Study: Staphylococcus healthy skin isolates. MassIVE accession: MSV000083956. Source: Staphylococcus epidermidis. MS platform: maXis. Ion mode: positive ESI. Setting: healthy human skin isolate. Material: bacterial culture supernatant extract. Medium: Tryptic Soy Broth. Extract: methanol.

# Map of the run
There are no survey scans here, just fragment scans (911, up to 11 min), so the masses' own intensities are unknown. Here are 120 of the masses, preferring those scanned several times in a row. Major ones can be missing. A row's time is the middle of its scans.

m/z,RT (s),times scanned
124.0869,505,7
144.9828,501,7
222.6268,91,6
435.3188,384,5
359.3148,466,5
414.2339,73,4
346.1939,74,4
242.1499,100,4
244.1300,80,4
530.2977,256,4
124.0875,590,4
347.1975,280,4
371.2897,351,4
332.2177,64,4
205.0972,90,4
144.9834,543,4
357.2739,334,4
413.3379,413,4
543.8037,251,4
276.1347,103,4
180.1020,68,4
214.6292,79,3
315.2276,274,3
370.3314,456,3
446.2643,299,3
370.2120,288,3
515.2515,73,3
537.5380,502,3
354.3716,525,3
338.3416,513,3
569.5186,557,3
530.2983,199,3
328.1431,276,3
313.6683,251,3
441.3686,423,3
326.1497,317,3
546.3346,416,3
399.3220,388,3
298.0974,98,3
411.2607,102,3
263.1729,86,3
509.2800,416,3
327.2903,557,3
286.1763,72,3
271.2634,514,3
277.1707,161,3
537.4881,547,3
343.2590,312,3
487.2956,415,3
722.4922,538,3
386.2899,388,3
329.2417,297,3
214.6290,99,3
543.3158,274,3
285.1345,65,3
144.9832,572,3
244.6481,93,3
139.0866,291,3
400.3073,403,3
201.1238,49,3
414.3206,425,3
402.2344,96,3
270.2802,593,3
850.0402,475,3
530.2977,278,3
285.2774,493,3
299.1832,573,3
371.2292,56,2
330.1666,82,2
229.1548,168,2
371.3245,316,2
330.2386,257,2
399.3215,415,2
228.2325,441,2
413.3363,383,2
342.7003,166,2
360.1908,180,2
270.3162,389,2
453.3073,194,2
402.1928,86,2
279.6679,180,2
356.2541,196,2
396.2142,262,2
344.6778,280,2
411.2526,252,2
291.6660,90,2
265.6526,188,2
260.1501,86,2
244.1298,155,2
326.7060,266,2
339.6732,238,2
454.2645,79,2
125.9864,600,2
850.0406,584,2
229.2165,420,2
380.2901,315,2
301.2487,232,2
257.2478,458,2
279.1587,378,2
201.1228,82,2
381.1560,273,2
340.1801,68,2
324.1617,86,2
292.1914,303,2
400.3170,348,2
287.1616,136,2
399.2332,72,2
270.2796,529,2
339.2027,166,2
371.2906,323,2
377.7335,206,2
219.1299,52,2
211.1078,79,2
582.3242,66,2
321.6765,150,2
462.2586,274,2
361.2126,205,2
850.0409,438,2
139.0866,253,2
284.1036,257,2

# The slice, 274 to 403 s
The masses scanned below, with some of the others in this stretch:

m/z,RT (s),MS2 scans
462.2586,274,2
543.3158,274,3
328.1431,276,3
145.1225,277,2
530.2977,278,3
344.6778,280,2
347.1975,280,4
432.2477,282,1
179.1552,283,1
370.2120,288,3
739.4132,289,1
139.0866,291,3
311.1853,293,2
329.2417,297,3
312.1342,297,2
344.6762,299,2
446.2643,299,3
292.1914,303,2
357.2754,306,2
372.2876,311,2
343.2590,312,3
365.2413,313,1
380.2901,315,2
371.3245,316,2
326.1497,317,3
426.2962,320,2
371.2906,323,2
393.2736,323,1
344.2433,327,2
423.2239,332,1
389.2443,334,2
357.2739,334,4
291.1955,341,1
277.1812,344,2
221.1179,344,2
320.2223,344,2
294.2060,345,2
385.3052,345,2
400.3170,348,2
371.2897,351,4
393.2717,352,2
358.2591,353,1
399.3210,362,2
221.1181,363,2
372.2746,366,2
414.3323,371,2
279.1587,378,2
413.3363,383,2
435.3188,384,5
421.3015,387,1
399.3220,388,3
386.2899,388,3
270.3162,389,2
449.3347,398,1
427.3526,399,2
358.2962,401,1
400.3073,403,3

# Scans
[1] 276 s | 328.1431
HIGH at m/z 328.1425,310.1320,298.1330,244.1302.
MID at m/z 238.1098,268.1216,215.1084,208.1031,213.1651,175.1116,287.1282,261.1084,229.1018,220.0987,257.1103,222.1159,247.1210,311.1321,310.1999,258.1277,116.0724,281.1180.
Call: Losses from the precursor: H2O to 310.1320, CH2O to 298.1330, C2H4O2 to 268.1216. Small ions: 116.0724 C5H10NO2+.

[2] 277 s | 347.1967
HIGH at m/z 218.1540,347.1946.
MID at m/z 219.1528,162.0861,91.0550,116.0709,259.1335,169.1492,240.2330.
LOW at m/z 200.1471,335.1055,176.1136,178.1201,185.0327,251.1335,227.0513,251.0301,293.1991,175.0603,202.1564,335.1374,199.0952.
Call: Losses from the precursor: C5H7NO3 to 218.1540. Small ions: 116.0709 C5H10NO2+.

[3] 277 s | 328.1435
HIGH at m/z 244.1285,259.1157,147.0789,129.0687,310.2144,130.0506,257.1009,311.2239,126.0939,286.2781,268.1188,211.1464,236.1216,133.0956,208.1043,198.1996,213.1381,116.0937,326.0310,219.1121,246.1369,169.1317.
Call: Small ions: 133.0956 C5H13N2O2+.

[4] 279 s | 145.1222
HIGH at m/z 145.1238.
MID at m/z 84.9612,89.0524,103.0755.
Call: Ion C8H17O2+, likely [M+H]+ of C8H16O2; structure open.

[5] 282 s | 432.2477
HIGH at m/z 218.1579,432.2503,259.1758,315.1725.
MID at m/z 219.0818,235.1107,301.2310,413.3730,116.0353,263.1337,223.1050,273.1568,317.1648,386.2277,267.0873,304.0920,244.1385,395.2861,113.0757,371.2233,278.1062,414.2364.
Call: Losses from the precursor: H2O to 414.2364.

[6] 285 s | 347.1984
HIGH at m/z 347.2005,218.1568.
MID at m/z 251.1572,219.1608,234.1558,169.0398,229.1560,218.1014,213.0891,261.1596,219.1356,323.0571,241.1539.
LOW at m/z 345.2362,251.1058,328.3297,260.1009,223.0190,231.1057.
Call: Losses from the precursor: C5H7NO3 to 218.1568. Tentative formulas, best first: C16H31N2O4S+ 0.16.

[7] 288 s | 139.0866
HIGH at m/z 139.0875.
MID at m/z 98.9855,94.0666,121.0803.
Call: Ion formula C7H11N2O+; adduct and structure open. A better scan would help confirm this.

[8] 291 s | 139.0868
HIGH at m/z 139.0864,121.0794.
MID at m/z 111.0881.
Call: Ion formula C7H11N2O+; adduct and structure open. A better scan would help confirm this.

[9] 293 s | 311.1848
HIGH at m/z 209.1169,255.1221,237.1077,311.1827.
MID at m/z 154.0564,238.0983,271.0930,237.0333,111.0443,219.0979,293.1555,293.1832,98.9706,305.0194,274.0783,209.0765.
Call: Tentative composition C17H27O5+. A better scan would help confirm this.

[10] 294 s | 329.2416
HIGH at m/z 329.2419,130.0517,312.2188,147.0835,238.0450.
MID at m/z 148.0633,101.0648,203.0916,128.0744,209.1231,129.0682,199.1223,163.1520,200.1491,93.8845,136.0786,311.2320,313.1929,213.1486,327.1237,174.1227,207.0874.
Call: Tentative composition C17H33N2O4+. A better scan would help confirm this.

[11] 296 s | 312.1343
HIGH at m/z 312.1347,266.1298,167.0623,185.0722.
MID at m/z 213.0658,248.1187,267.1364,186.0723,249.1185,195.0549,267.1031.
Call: Tentatively CC(C)C(NC(=O)c1cc2c(cn1)[nH]c1ccccc12)C(=O)O (C17H17N3O3, [M+H]+).
Fragment ions:
167.0623 C11H7N2+
185.0722 C11H9N2O+
195.0549 C12H7N2O+
213.0658 C12H9N2O2+ loss of C5H9NO
248.1187 C16H14N3+ loss of CH2O2 + H2O
266.1298 C16H16N3O+ loss of CH2O2
312.1347 C17H18N3O3+ (precursor)
Candidates for C17H17N3O3 [M+H]+, with the chance of each:
CC(C)C(NC(=O)c1cc2c(cn1)[nH]c1ccccc12)C(=O)O 55%
CC(C)C(NC(=O)c1nccc2c1[nH]c1ccccc12)C(=O)O (in silico) 5%
other 40%

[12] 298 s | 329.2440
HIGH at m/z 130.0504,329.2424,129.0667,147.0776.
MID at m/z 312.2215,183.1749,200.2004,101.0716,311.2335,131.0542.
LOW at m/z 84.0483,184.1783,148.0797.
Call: [M+H]+ of C17H32N2O4; probably 5-amino-2-(dodecanoylamino)-5-oxopentanoic acid, CCCCCCCCCCCC(=O)NC(CCC(N)=O)C(=O)O or a near isomer. Likely class: Carboxylic acids and derivatives.
Fragment ions:
101.0716 C4H9N2O+
129.0667 C5H9N2O2+
130.0504 C5H8NO3+
147.0776 C5H11N2O3+
183.1749 C12H23O+
200.2004 C12H26NO+
311.2335 C17H31N2O3+ loss of H2O
329.2424 C17H33N2O4+ (precursor)

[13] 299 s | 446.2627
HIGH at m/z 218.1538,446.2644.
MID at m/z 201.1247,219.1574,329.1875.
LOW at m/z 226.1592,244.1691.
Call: Tentative formulas, best first: C24H36N3O5+ 0.16.

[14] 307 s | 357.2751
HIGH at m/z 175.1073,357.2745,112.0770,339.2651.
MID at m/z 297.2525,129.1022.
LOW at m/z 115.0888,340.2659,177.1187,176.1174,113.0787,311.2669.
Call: Ion C19H37N2O4+, likely [M+H]+ of C19H36N2O4; structure open. Likely class: Carboxylic acids and derivatives.
Fragment ions:
112.0770 C6H10NO+
129.1022 C6H13N2O+
175.1073 C7H15N2O3+
297.2525 C17H33N2O2+ loss of C2H4O2
339.2651 C19H35N2O3+ loss of H2O
357.2745 C19H37N2O4+ (precursor)
Candidates for C19H36N2O4 [M+H]+, with the chance of each:
CCCCCCCCCCCC(=O)NC(CCCNC(C)=O)C(=O)O (in silico) 9%
CCCCCCCCCCCC(=O)NCCCC(NC(C)=O)C(=O)O (in silico) 9%
other 82%

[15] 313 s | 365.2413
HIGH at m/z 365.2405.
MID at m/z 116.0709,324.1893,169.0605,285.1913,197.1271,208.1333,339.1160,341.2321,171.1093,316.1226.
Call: Ion C18H34N2NaO4+, likely [M+Na]+ of C18H34N2O4; structure open. Likely class: Carboxylic acids and derivatives. Another ion of the same compound would help confirm this.
Fragment ions:
116.0709 C5H10NO2+
171.1093 C6H16N2NaO2+
365.2405 C18H34N2NaO4+ (precursor)

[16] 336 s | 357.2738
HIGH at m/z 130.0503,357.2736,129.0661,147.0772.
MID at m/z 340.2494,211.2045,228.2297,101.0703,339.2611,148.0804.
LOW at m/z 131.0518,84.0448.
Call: [M+H]+ of Gln-C14:0 (C19H36N2O4); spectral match. CCCCCCCCCCCCCC(=O)NC(CCC(N)=O)C(=O)O Branching and double-bond position are not determined by this spectrum.
Fragment ions:
84.0448 C4H6NO+
101.0703 C4H9N2O+
129.0661 C5H9N2O2+
130.0503 C5H8NO3+
147.0772 C5H11N2O3+
211.2045 C14H27O+
228.2297 C14H30NO+
339.2611 C19H35N2O3+ loss of H2O
340.2494 C19H34NO4+ loss of NH3
357.2736 C19H37N2O4+ (precursor)

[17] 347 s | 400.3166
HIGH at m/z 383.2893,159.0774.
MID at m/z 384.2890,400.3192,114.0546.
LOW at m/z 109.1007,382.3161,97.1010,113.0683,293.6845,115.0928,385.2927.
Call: Ion C21H42N3O4+, likely [M+H]+ of C21H41N3O4; structure open.
Fragment ions:
97.1010 C7H13+
109.1007 C8H13+
114.0546 C5H8NO2+
159.0774 C6H11N2O3+
383.2893 C21H39N2O4+ loss of NH3
384.2890 C20H38N3O4+ loss of CH4
400.3192 C21H42N3O4+ (precursor)
Candidates for C21H41N3O4 [M+H]+, with the chance of each:
Citrulline-C15:0, CCCCCCCCCCCCCCC(=O)NC(CCCNC(N)=O)C(=O)O (in silico) 9%
other 91%

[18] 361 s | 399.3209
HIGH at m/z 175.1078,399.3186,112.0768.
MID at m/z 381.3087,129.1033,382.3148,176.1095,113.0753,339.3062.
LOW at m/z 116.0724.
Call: Ion C22H43N2O4+, likely [M+H]+ of C22H42N2O4; structure open. Likely class: Carboxylic acids and derivatives.
Fragment ions:
112.0768 C6H10NO+
116.0724 C5H10NO2+
129.1033 C6H13N2O+
175.1078 C7H15N2O3+
381.3087 C22H41N2O3+ loss of H2O
399.3186 C22H43N2O4+ (precursor)
Candidates for C22H42N2O4 [M+H]+, with the chance of each:
CCCCCCCCCCCCCCC(=O)NC(CCCNC(C)=O)C(=O)O (in silico) 15%
CCCCCCCCCCCCCCC(=O)NCCCC(NC(C)=O)C(=O)O (in silico) 5%
other 80%

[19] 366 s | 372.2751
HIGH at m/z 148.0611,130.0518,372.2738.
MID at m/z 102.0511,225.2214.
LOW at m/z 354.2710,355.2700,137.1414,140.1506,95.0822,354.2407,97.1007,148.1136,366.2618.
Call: Ion C20H38NO5+, likely [M+H]+ of C20H37NO5; structure open.
Fragment ions:
130.0518 C5H8NO3+
148.0611 C5H10NO4+
225.2214 C15H29O+
372.2738 C20H38NO5+ (precursor)
Candidates for C20H37NO5 [M+H]+, with the chance of each:
2-(pentadecanoylamino)pentanedioic acid, CCCCCCCCCCCCCCC(=O)NC(CCC(=O)O)C(=O)O (in silico) 10%
other 90%

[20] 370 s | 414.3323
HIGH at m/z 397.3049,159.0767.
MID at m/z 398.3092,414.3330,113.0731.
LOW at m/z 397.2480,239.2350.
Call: Ion C22H44N3O4+, likely [M+H]+ of C22H43N3O4; structure open. Likely class: Carboxylic acids and derivatives.
Fragment ions:
159.0767 C6H11N2O3+
397.3049 C22H41N2O4+ loss of NH3
414.3330 C22H44N3O4+ (precursor)
Candidates for C22H43N3O4 [M+H]+, with the chance of each:
Citrulline-C16:0, CCCCCCCCCCCCCCCC(=O)NC(CCCNC(N)=O)C(=O)O (in silico) 17%
other 83%

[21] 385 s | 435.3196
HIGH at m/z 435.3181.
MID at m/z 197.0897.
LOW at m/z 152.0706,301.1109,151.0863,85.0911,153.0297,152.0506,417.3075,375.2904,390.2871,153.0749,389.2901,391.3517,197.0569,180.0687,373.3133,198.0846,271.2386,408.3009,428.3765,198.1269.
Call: Ion C23H44N2NaO4+, likely [M+Na]+ of C23H44N2O4; structure open. Another ion of the same compound would help confirm this.
Fragment ions:
151.0863 C8H11N2O+
152.0706 C8H10NO2+
197.0897 C7H14N2NaO3+
375.2904 C22H40NaO3+ loss of CH4N2O
417.3075 C23H42N2NaO3+ loss of H2O
435.3181 C23H44N2NaO4+ (precursor)

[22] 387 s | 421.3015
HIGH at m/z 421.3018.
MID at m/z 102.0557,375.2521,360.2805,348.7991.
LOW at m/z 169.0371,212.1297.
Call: Ion C22H42N2NaO4+, likely [M+Na]+ of C22H42N2O4; structure open. Likely class: Carboxylic acids and derivatives. Another ion of the same compound would help confirm this.
Fragment ions:
102.0557 C4H8NO2+
212.1297 C11H18NO3+
375.2521 C21H36NaO4+ loss of CH6N2
421.3018 C22H42N2NaO4+ (precursor)

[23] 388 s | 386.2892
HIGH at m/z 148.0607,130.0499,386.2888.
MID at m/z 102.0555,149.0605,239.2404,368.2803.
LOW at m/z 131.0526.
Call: C21H39NO5, [M+H]+, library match (level 2). SMILES C(CCCCCCCCCCCC)CCC(=O)NC(CCC(=O)O)C(=O)O Chain, branch and double-bond positions are not determined.
Fragment ions:
102.0555 C4H8NO2+
130.0499 C5H8NO3+
148.0607 C5H10NO4+
149.0605 C9H9O2+
386.2888 C21H40NO5+ (precursor)

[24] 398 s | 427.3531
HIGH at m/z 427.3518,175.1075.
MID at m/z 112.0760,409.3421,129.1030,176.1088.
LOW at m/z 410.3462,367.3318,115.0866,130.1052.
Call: Ion C24H47N2O4+, likely [M+H]+ of C24H46N2O4; structure open. Likely class: Carboxylic acids and derivatives.
Fragment ions:
112.0760 C6H10NO+
129.1030 C6H13N2O+
175.1075 C7H15N2O3+
367.3318 C22H43N2O2+ loss of C2H4O2
409.3421 C24H45N2O3+ loss of H2O
427.3518 C24H47N2O4+ (precursor)
Candidates for C24H46N2O4 [M+H]+, with the chance of each:
CCCCCCCCCCCCCCCCC(=O)NC(CCCNC(C)=O)C(=O)O (in silico) 16%
CCCCCCCCCCCCCCCCC(=O)NCCCC(NC(C)=O)C(=O)O (in silico) 7%
other 77%

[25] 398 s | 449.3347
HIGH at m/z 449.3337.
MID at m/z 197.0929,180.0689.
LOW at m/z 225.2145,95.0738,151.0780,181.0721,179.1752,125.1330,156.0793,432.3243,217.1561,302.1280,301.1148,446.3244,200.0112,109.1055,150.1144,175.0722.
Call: Comes out with scan 24, and together they fit one molecule, C24H46N2O4, as [M+H]+ there and [M+Na]+ here. So this ion is probably C24H46N2NaO4+.
Fragment ions:
125.1330 C9H17+
449.3337 C24H46N2NaO4+ (precursor)

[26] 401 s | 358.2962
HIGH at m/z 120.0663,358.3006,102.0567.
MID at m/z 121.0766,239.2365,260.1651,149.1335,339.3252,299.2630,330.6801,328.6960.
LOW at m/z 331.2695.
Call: Small ions: 149.1335 C11H17+, 102.0567 C4H8NO2+. Tentative formulas, best first: C20H40NO4+ 0.49.

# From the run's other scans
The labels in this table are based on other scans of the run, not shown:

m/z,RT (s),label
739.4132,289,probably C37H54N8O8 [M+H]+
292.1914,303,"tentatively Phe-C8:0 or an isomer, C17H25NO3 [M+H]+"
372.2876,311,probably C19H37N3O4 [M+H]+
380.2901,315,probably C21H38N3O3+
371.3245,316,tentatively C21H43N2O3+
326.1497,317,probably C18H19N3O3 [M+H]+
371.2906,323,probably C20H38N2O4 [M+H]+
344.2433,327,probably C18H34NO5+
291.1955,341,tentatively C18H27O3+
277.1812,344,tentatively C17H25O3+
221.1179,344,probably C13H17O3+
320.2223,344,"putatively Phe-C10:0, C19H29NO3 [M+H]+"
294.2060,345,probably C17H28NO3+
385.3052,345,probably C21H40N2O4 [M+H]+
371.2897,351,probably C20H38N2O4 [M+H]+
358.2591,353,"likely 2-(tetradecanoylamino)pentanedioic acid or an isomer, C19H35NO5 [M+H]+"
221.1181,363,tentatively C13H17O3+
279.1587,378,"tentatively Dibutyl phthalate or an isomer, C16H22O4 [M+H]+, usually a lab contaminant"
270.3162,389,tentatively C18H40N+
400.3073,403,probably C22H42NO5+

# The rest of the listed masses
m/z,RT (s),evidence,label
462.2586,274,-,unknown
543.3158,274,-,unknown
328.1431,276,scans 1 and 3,unknown
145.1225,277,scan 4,probably C8H16O2 [M+H]+
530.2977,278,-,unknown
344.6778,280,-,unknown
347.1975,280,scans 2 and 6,unknown
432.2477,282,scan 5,unknown
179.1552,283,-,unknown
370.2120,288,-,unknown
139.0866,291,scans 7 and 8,probably C7H11N2O+
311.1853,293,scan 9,tentatively C17H27O5+
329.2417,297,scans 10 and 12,"likely 5-amino-2-(dodecanoylamino)-5-oxopentanoic acid or an isomer, C17H32N2O4 [M+H]+"
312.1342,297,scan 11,"tentatively CC(C)C(NC(=O)c1cc2c(cn1)[nH]c1ccccc12)C(=O)O, C17H17N3O3 [M+H]+"
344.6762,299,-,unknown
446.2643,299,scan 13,unknown
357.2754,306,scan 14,probably C19H36N2O4 [M+H]+
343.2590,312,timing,probably [M+H]+ of the molecule that gives 365.2413 (C18H34N2O4)
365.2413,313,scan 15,probably C18H34N2O4 [M+Na]+
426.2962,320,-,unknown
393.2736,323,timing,probably [M+Na]+ of the molecule that gives 371.2906 (C20H38N2O4)
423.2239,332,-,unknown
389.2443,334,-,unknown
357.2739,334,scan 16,"putatively Gln-C14:0 or an isomer, C19H36N2O4 [M+H]+"
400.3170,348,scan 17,probably C21H41N3O4 [M+H]+
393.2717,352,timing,probably [M+Na]+ of the molecule that gives 371.2897 (C20H38N2O4)
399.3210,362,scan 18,probably C22H42N2O4 [M+H]+
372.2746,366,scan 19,probably C20H37NO5 [M+H]+
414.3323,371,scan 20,probably C22H43N3O4 [M+H]+
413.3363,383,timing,probably [M+H]+ of the molecule that gives 435.3188 (C23H44N2O4)
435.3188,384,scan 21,probably C23H44N2O4 [M+Na]+
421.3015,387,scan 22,probably C22H42N2O4 [M+Na]+
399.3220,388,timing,probably [M+H]+ of the molecule that gives 421.3015 (C22H42N2O4)
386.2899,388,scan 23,"putatively CCCCCCCCCCCCCCCC(=O)NC(CCC(=O)O)C(=O)O or an isomer, C21H39NO5 [M+H]+"
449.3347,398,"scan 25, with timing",probably [M+Na]+ of the molecule that gives 427.3526 (C24H46N2O4)
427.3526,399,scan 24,probably C24H46N2O4 [M+H]+
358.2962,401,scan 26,unknown

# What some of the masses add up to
- At 313 s, 2 masses probably come from one molecule, C18H34N2O4: 365.2413 [M+Na]+ and 343.2590 [M+H]+.
- At 323 s, 2 masses probably come from one molecule, C20H38N2O4: 371.2906 [M+H]+ and 393.2736 [M+Na]+.
- At 351 s, 2 masses probably come from one molecule, C20H38N2O4: 371.2897 [M+H]+ and 393.2717 [M+Na]+.
- At 384 s, 2 masses probably come from one molecule, C23H44N2O4: 435.3188 [M+Na]+ and 413.3363 [M+H]+.
- At 387 s, 2 masses probably come from one molecule, C22H42N2O4: 421.3015 [M+Na]+ and 399.3220 [M+H]+.
- At 399 s, 2 masses probably come from one molecule, C24H46N2O4: 427.3526 [M+H]+ and 449.3347 [M+Na]+.